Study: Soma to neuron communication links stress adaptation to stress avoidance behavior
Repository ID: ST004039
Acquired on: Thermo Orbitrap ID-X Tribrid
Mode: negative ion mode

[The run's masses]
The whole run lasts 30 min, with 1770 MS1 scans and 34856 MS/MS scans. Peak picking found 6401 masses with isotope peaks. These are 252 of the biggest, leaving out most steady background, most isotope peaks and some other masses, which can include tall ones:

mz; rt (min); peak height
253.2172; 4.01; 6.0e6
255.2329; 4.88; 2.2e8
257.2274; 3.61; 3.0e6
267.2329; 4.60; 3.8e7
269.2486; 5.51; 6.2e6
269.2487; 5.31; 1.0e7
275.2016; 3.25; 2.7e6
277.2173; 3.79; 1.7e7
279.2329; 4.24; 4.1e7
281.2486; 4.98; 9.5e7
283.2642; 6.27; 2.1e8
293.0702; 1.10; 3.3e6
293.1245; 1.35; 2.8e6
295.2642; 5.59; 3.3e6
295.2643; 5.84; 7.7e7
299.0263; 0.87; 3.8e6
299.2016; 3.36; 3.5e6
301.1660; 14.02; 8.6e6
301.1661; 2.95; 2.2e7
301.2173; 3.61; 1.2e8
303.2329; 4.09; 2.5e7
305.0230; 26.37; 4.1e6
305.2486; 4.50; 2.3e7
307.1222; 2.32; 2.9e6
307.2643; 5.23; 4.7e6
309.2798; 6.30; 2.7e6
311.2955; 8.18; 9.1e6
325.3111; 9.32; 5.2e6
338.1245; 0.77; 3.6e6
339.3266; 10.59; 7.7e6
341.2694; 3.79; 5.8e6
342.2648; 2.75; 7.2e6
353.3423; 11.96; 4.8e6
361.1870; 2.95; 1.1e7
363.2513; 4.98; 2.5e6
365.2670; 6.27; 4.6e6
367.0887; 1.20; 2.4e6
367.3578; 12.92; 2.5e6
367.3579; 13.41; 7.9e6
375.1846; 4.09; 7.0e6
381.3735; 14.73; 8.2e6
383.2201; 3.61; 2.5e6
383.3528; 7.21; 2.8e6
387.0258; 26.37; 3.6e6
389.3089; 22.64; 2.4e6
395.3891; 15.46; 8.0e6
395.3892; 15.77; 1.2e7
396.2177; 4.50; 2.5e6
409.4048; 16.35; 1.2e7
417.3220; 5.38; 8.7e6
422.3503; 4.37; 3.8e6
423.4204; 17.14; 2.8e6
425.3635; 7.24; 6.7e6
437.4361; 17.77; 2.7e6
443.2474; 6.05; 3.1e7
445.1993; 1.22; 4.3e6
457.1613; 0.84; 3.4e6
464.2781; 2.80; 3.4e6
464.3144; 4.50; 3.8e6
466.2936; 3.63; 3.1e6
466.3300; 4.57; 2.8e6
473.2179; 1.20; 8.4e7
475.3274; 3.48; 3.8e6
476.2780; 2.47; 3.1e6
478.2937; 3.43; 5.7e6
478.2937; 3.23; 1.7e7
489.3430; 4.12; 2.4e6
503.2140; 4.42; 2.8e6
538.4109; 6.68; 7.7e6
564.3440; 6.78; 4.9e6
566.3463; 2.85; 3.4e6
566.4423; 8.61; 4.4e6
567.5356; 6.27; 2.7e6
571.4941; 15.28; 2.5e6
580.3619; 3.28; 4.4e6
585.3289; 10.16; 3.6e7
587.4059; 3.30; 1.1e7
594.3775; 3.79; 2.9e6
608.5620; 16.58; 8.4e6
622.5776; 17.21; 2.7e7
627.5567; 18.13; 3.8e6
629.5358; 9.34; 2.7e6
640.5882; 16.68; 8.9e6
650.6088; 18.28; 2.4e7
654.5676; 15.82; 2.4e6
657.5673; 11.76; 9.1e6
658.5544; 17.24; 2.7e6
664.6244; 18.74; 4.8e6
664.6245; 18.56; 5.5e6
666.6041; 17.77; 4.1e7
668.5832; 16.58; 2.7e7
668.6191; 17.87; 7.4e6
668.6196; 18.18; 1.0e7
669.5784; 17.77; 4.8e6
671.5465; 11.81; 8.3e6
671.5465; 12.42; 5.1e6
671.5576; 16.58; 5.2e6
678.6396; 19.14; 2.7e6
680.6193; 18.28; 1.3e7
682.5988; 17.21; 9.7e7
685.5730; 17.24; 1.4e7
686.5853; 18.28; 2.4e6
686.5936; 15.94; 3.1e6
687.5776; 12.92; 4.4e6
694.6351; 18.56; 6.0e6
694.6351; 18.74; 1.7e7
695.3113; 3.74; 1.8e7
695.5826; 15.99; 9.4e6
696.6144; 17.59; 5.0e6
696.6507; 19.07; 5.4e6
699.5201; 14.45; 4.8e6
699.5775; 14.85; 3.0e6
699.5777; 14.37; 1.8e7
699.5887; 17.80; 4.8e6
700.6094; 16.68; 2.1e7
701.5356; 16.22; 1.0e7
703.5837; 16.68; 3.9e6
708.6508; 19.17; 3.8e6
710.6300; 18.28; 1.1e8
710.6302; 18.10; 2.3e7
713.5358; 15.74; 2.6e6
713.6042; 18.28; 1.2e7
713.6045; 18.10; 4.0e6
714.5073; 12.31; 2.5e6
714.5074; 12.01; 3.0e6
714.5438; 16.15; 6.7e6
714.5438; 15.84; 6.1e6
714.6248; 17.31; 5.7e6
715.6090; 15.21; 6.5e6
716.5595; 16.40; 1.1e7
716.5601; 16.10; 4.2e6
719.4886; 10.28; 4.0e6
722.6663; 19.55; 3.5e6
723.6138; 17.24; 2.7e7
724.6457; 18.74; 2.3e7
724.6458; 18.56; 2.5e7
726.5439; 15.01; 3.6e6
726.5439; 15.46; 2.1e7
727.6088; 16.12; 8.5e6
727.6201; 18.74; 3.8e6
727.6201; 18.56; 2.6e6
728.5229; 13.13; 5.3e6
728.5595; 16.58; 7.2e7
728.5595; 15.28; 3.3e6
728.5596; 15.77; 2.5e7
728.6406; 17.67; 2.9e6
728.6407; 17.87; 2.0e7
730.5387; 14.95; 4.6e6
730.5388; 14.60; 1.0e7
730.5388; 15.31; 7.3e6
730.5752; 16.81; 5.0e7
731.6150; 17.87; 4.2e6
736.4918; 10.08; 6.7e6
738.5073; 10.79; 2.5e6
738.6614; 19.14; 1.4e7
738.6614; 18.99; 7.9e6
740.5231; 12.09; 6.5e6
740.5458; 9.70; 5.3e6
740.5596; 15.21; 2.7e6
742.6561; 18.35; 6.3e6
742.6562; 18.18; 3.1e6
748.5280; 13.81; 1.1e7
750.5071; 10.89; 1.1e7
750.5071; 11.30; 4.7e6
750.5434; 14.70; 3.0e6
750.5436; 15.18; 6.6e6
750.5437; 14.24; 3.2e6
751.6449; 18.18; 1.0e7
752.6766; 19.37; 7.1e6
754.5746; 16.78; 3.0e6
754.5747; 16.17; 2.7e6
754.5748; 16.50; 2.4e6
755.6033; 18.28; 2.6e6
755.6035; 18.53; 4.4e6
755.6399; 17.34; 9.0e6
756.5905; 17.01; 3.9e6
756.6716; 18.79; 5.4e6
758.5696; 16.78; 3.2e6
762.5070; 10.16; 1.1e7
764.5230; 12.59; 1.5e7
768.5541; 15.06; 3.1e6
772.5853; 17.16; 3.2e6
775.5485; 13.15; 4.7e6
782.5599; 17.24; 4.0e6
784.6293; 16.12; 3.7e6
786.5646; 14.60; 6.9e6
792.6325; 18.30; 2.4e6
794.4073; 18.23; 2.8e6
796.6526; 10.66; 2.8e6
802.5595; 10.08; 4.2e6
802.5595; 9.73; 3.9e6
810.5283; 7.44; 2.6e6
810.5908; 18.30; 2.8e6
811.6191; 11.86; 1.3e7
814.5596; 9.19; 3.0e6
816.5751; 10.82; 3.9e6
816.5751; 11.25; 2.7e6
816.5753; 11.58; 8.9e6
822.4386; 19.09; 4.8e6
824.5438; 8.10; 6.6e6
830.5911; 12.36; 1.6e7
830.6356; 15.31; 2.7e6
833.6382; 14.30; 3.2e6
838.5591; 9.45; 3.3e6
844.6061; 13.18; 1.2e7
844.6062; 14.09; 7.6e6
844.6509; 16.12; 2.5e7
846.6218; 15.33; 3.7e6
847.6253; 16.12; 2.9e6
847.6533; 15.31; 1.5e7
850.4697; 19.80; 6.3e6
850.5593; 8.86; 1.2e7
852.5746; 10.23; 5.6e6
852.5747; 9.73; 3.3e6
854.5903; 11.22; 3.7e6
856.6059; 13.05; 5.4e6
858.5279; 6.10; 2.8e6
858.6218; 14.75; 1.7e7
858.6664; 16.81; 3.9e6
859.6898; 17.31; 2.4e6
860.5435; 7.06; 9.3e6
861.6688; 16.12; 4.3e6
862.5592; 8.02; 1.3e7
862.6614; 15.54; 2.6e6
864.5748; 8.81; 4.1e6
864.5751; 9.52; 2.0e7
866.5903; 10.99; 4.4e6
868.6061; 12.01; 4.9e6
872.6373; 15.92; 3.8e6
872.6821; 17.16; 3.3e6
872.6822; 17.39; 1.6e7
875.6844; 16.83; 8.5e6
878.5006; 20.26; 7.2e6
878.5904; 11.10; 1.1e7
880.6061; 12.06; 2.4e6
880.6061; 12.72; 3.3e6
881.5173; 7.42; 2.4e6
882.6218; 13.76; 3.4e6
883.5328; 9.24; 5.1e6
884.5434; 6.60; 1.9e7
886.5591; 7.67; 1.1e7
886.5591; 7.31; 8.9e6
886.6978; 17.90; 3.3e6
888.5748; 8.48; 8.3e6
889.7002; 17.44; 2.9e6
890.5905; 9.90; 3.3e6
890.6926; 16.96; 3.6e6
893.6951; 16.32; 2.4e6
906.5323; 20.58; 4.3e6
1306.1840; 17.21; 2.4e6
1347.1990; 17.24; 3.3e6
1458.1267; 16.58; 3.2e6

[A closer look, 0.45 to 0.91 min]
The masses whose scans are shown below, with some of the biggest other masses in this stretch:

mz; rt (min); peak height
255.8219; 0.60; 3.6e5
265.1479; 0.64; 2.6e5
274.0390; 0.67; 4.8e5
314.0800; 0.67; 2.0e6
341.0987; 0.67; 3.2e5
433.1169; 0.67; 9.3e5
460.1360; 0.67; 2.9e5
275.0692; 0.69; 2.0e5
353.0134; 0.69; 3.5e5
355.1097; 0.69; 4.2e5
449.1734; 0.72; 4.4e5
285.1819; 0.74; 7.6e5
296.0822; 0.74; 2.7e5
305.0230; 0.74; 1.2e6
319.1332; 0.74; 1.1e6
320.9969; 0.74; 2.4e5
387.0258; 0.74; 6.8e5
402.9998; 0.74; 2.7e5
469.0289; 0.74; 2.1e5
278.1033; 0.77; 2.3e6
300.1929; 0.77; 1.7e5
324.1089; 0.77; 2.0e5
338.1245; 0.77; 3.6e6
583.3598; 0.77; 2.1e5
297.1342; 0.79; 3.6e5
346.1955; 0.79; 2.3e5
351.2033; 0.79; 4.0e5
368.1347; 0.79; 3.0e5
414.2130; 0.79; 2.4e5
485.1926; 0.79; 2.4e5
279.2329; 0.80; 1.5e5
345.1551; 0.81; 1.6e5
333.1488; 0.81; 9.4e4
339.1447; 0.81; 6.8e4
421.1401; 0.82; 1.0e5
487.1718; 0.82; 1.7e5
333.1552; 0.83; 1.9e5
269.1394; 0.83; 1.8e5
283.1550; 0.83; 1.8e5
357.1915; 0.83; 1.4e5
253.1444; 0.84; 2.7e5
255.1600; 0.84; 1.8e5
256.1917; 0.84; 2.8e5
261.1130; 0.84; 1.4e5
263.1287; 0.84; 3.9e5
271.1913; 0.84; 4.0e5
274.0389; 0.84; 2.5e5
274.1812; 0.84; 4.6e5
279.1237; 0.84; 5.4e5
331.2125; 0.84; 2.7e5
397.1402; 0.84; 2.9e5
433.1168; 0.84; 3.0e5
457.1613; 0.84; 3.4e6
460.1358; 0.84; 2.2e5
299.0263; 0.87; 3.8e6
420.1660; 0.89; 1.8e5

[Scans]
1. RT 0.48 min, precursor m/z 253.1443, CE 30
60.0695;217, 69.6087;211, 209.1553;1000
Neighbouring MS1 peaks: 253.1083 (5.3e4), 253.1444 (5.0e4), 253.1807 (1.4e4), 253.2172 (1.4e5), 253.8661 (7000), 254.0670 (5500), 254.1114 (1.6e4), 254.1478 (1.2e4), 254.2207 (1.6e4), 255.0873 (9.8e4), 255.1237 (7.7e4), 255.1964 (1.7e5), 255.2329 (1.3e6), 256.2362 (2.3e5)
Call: Ion C14H21O4-, likely [M-H]- of C14H22O4; structure open. This scan alone may not settle the call. The spectrum may be mixed.
Candidates for C14H22O4 [M-H]-, with the chance of each: C=C1C(=O)OC(CCCCCCCC)C1C(=O)O, p=23%; 4-methyl-2-octyl-5-oxo-2H-furan-3-carboxylic acid, CCCCCCCCC1OC(=O)C(C)=C1C(=O)O, p=3%; none of these, p=74%
Peak formulas, by exact mass: 209.1553: C13H21O2-

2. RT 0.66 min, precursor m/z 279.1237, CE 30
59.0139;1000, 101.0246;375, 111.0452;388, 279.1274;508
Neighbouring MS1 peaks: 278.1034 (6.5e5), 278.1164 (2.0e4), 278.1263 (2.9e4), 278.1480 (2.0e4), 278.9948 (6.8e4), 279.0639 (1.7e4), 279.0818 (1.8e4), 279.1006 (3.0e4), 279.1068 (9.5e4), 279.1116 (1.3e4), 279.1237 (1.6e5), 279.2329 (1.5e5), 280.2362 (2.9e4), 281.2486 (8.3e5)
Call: Composition C15H19O5-; not identified further.
Peak formulas, by exact mass: 111.0452: C6H7O2-; 101.0246: C4H5O3-; 59.0139: C2H3O2-

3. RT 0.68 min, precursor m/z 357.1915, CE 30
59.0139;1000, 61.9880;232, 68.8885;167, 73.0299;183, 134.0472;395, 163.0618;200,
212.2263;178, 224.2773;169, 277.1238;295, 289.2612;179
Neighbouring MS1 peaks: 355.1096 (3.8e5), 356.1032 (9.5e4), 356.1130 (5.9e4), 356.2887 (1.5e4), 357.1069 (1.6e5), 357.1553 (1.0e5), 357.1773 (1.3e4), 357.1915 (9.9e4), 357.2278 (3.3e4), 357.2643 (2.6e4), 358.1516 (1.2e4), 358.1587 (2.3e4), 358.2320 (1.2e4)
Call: Best ion formula, uncertain: C18H29O7-. Some main peaks are unassigned, so the spectrum may be mixed. The spectrum may be mixed.

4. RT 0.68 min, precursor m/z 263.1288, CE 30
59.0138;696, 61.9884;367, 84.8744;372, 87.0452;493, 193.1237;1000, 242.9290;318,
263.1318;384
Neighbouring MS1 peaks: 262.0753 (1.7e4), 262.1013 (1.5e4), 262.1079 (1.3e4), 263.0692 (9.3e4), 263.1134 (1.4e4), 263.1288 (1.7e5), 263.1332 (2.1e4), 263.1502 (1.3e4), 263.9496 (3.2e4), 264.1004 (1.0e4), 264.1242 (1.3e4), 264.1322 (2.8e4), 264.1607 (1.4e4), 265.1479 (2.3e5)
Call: Composition C15H19O4-; not identified further.
Peak formulas, by exact mass: 263.1318: precursor; 193.1237: C12H17O2-; 87.0452: C4H7O2-; 59.0138: C2H3O2-

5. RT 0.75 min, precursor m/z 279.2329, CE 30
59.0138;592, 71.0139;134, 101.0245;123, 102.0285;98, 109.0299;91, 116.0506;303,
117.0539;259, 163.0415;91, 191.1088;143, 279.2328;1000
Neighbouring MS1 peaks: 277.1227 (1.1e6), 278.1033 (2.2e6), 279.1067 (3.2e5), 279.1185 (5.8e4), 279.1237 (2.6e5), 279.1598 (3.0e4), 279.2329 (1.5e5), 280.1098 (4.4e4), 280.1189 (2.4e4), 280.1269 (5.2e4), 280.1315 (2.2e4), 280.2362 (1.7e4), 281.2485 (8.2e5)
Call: Best ion formula, uncertain: C18H31O2-. This scan alone may not settle the call. The spectrum may be mixed.

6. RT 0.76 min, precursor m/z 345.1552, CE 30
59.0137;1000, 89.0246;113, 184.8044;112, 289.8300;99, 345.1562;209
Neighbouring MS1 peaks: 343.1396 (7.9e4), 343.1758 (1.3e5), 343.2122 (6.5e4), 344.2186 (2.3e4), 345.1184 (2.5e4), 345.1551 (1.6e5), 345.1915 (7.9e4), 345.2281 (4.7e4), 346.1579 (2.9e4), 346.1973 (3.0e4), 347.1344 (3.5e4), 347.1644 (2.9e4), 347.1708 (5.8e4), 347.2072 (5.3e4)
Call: Composition C16H25O8-; not identified further.
Peak formulas, by exact mass: 345.1562: precursor; 89.0246: C3H5O3-; 59.0137: C2H3O2-

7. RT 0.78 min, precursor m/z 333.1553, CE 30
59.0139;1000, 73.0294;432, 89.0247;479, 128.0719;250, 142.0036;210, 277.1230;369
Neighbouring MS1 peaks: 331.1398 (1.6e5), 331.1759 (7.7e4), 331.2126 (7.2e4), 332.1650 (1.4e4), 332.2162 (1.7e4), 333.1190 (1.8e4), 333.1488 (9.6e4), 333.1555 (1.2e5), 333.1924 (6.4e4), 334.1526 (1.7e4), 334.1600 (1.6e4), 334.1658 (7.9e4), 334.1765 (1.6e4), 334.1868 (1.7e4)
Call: Best ion formula, uncertain: C15H25O8-. The spectrum may be mixed.
Peak formulas, by exact mass: 89.0247: C3H5O3-; 73.0294: C3H5O2-; 59.0139: C2H3O2-

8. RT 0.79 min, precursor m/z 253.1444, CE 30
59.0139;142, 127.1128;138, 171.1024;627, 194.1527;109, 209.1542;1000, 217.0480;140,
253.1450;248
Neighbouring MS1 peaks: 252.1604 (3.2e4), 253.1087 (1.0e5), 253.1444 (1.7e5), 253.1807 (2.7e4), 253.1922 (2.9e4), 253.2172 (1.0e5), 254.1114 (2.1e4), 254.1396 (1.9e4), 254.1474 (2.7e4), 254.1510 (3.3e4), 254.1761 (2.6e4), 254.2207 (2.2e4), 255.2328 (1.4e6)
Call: Composition C14H21O4-; not identified further.
Candidates for C14H22O4 [M-H]-, with the chance of each: C=C1C(=O)OC(CCCCCCCC)C1C(=O)O, p=8%; none of these, p=92%
Peak formulas, by exact mass: 253.1450: precursor; 209.1542: C13H21O2-; 171.1024: C9H15O3-; 127.1128: C8H15O-; 59.0139: C2H3O2-

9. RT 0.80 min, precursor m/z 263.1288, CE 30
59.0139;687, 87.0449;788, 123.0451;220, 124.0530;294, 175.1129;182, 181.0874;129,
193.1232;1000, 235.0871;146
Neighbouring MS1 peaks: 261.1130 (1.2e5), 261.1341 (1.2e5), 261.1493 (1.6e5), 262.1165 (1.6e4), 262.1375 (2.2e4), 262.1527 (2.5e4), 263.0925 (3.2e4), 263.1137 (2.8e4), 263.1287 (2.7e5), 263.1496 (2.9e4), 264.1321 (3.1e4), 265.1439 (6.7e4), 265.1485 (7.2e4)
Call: Composition C15H19O4-; not identified further.
Peak formulas, by exact mass: 193.1232: C12H17O2-; 181.0874: C10H13O3-; 175.1129: C12H15O-; 124.0530: C7H8O2-•; 123.0451: C7H7O2-; 87.0449: C4H7O2-; 59.0139: C2H3O2-

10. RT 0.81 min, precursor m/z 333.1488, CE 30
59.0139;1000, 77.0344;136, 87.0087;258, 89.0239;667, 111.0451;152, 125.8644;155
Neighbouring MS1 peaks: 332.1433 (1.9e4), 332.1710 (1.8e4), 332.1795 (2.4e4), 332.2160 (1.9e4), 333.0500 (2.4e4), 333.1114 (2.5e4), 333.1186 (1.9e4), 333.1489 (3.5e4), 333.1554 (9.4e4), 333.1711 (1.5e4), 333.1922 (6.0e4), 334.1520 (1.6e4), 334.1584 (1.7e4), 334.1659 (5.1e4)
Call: Formula: undetermined. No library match. The spectrum may be mixed.

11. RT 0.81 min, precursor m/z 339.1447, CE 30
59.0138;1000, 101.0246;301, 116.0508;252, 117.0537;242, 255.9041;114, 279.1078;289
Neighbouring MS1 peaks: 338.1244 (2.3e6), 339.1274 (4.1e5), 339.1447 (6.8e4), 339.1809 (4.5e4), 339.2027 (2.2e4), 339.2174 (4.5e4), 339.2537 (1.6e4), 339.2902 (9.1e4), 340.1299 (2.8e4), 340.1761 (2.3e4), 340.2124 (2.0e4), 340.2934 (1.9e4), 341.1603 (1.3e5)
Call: Best ion formula, uncertain: C17H23O7-. This scan alone may not settle the call. The spectrum may be mixed.
Peak formulas, by exact mass: 101.0246: C4H5O3-; 59.0138: C2H3O2-

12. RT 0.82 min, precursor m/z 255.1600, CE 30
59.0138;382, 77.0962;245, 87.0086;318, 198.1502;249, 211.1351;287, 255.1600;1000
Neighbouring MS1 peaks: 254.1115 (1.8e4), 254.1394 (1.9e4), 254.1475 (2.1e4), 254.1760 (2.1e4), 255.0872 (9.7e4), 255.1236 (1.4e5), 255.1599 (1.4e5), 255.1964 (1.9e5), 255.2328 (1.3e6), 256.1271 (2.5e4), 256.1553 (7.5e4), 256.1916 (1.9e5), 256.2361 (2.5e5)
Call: Composition C14H23O4-; not identified further. The spectrum may be mixed.

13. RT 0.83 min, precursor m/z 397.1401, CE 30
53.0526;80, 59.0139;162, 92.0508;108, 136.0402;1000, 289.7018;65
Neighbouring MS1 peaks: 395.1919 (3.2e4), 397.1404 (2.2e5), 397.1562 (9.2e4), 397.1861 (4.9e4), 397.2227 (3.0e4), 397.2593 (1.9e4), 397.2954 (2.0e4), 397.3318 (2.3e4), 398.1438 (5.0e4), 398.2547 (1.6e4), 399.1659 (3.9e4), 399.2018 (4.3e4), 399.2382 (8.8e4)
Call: Formula candidates: C21H21N2O6-, score 0.88. If right, neutral C21H22N2O6, [M-H]-. Under C21H21N2O6-: fragment formulas: 136.0402 C7H6NO2-, 92.0508 C6H6N-, 59.0139 C2H3O2-. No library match. The spectrum may be mixed.

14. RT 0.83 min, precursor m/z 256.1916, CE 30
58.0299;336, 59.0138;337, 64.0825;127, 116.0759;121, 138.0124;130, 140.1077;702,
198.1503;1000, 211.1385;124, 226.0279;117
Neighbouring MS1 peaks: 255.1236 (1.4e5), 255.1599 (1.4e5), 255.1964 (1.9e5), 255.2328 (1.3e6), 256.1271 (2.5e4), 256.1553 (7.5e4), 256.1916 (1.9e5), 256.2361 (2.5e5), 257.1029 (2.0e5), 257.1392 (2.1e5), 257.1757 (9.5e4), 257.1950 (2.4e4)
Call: Composition C14H26NO3-; not identified further.
Peak formulas, by exact mass: 198.1503: C11H20NO2-; 140.1077: C8H14NO-; 59.0138: C2H3O2-; 58.0299: C2H4NO-

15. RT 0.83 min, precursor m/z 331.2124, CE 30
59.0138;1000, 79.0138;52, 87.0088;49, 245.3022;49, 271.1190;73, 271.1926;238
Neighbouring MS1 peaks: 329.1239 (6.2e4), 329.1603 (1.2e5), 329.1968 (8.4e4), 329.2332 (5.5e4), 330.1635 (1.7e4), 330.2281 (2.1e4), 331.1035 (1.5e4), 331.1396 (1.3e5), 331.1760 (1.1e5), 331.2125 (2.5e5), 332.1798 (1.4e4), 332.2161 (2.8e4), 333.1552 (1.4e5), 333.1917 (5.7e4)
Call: Composition C17H31O6-; not identified further.
Peak formulas, by exact mass: 87.0088: C3H3O3-; 59.0138: C2H3O2-

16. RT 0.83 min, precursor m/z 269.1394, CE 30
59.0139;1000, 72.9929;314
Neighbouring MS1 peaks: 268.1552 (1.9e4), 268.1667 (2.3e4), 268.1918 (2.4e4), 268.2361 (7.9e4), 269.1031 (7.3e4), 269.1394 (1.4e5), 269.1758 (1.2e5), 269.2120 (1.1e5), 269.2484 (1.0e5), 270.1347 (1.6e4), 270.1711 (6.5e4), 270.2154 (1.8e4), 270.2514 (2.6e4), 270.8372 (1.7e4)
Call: Composition C14H21O5-; not identified further. This scan alone may not settle the call. The spectrum may be mixed.
Peak formulas, by exact mass: 72.9929: C2HO3-; 59.0139: C2H3O2-

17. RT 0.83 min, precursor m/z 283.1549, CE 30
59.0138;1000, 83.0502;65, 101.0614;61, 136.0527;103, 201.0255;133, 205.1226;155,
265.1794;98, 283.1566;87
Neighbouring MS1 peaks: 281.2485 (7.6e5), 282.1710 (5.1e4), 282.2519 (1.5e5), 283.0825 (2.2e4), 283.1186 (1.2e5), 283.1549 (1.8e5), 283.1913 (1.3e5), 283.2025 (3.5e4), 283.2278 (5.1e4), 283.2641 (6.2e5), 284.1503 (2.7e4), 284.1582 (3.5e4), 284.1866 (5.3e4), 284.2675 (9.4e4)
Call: Best ion formula, uncertain: C15H23O5-. The spectrum may be mixed.
Peak formulas, by exact mass: 283.1566: precursor; 205.1226: C13H17O2-; 136.0527: C8H8O2-•; 101.0614: C5H9O2-; 83.0502: C5H7O-; 59.0138: C2H3O2-

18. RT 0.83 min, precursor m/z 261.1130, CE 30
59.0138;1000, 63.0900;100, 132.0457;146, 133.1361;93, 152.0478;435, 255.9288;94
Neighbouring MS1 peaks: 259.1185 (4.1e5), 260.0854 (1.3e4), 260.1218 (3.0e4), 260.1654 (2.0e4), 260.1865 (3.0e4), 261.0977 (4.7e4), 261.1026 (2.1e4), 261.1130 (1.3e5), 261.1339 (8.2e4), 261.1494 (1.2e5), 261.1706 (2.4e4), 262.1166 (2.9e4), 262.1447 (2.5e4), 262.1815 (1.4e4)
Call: Composition C15H17O4-; not identified further.
Peak formulas, by exact mass: 152.0478: C8H8O3-•; 59.0138: C2H3O2-

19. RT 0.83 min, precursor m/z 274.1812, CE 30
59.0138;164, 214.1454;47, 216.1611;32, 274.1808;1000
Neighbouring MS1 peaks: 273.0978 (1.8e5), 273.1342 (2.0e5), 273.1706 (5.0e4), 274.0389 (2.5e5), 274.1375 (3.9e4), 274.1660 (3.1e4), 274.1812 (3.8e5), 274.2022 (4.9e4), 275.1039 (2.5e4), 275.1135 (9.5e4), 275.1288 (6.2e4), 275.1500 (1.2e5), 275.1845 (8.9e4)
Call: Best ion formula, uncertain: C17H24NO2-. This scan alone may not settle the call. The spectrum may be mixed.
Peak formulas, by exact mass: 274.1808: precursor; 59.0138: C2H3O2-

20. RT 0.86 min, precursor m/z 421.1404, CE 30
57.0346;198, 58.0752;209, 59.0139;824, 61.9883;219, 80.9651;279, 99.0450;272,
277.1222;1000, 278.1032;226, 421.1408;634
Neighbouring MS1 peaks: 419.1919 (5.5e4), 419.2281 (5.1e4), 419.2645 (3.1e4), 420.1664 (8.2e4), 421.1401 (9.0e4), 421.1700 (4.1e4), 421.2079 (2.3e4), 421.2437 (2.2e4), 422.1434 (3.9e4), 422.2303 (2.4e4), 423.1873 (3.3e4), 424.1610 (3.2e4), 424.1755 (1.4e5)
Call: Formula: undetermined. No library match.

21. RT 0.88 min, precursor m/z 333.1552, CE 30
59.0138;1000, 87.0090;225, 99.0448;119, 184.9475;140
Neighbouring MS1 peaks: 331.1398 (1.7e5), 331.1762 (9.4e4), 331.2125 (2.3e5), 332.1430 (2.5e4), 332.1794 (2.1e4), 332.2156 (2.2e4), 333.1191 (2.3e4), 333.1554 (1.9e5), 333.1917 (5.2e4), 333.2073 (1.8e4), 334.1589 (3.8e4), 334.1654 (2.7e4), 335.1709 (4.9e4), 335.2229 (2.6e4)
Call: Composition C15H25O8-; not identified further.
Peak formulas, by exact mass: 99.0448: C5H7O2-; 87.0090: C3H3O3-; 59.0138: C2H3O2-

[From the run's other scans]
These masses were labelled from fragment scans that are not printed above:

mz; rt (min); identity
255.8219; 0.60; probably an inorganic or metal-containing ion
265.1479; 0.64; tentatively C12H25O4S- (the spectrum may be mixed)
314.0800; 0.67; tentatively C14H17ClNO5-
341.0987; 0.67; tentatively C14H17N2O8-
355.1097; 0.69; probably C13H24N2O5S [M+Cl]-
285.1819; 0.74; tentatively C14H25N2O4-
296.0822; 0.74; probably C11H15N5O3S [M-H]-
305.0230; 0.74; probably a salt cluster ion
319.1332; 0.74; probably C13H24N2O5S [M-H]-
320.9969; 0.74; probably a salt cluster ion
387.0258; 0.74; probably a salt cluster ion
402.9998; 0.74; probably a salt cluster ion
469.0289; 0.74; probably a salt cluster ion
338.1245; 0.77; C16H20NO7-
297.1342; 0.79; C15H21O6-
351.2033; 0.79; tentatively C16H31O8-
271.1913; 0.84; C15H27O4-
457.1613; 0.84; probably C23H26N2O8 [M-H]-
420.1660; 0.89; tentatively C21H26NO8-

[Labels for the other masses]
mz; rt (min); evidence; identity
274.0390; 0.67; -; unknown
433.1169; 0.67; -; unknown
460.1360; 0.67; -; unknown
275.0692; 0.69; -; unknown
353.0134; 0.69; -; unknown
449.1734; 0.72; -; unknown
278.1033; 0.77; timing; probably [M-H]- of the molecule that gives 338.1245 (C14H17NO5)
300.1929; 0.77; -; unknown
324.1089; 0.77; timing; probably [M+HCOO]- of the molecule that gives 338.1245 (C14H17NO5)
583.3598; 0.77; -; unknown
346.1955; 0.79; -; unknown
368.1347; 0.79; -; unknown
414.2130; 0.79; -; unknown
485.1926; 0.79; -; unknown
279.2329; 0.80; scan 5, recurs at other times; tentatively C18H31O2- (the spectrum may be mixed) (perhaps background, or a peak's tail)
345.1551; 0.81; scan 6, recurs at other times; C16H25O8- (perhaps background, or a peak's tail)
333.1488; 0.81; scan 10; unknown
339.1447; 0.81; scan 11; tentatively C17H23O7- (the spectrum may be mixed)
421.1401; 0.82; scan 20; unknown
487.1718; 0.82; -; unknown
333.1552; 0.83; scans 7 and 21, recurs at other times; tentatively C15H25O8- (the spectrum may be mixed) (perhaps background, or a peak's tail)
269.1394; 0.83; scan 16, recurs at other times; probably C14H21O5- (the spectrum may be mixed) (perhaps background, or a peak's tail)
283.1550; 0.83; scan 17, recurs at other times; tentatively C15H23O5- (the spectrum may be mixed) (perhaps background, or a peak's tail)
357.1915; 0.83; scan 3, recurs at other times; tentatively C18H29O7- (the spectrum may be mixed) (perhaps background, or a peak's tail)
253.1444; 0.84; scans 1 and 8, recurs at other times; probably C14H22O4 [M-H]- (the spectrum may be mixed) (perhaps background, or a peak's tail)
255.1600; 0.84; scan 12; probably C14H23O4- (the spectrum may be mixed)
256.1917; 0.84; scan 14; C14H26NO3-
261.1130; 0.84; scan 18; C15H17O4-
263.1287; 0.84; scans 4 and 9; C15H19O4-
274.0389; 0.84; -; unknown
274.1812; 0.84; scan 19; tentatively C17H24NO2- (the spectrum may be mixed)
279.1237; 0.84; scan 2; C15H19O5-
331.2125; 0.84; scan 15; C17H31O6-
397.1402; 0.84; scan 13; unknown
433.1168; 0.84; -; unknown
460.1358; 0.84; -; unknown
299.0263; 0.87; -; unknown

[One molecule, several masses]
- At 0.77 min, 3 masses probably come from one molecule, C14H17NO5: 338.1245 [M+CH3COO]-, 278.1033 [M-H]- and 324.1089 [M+HCOO]-.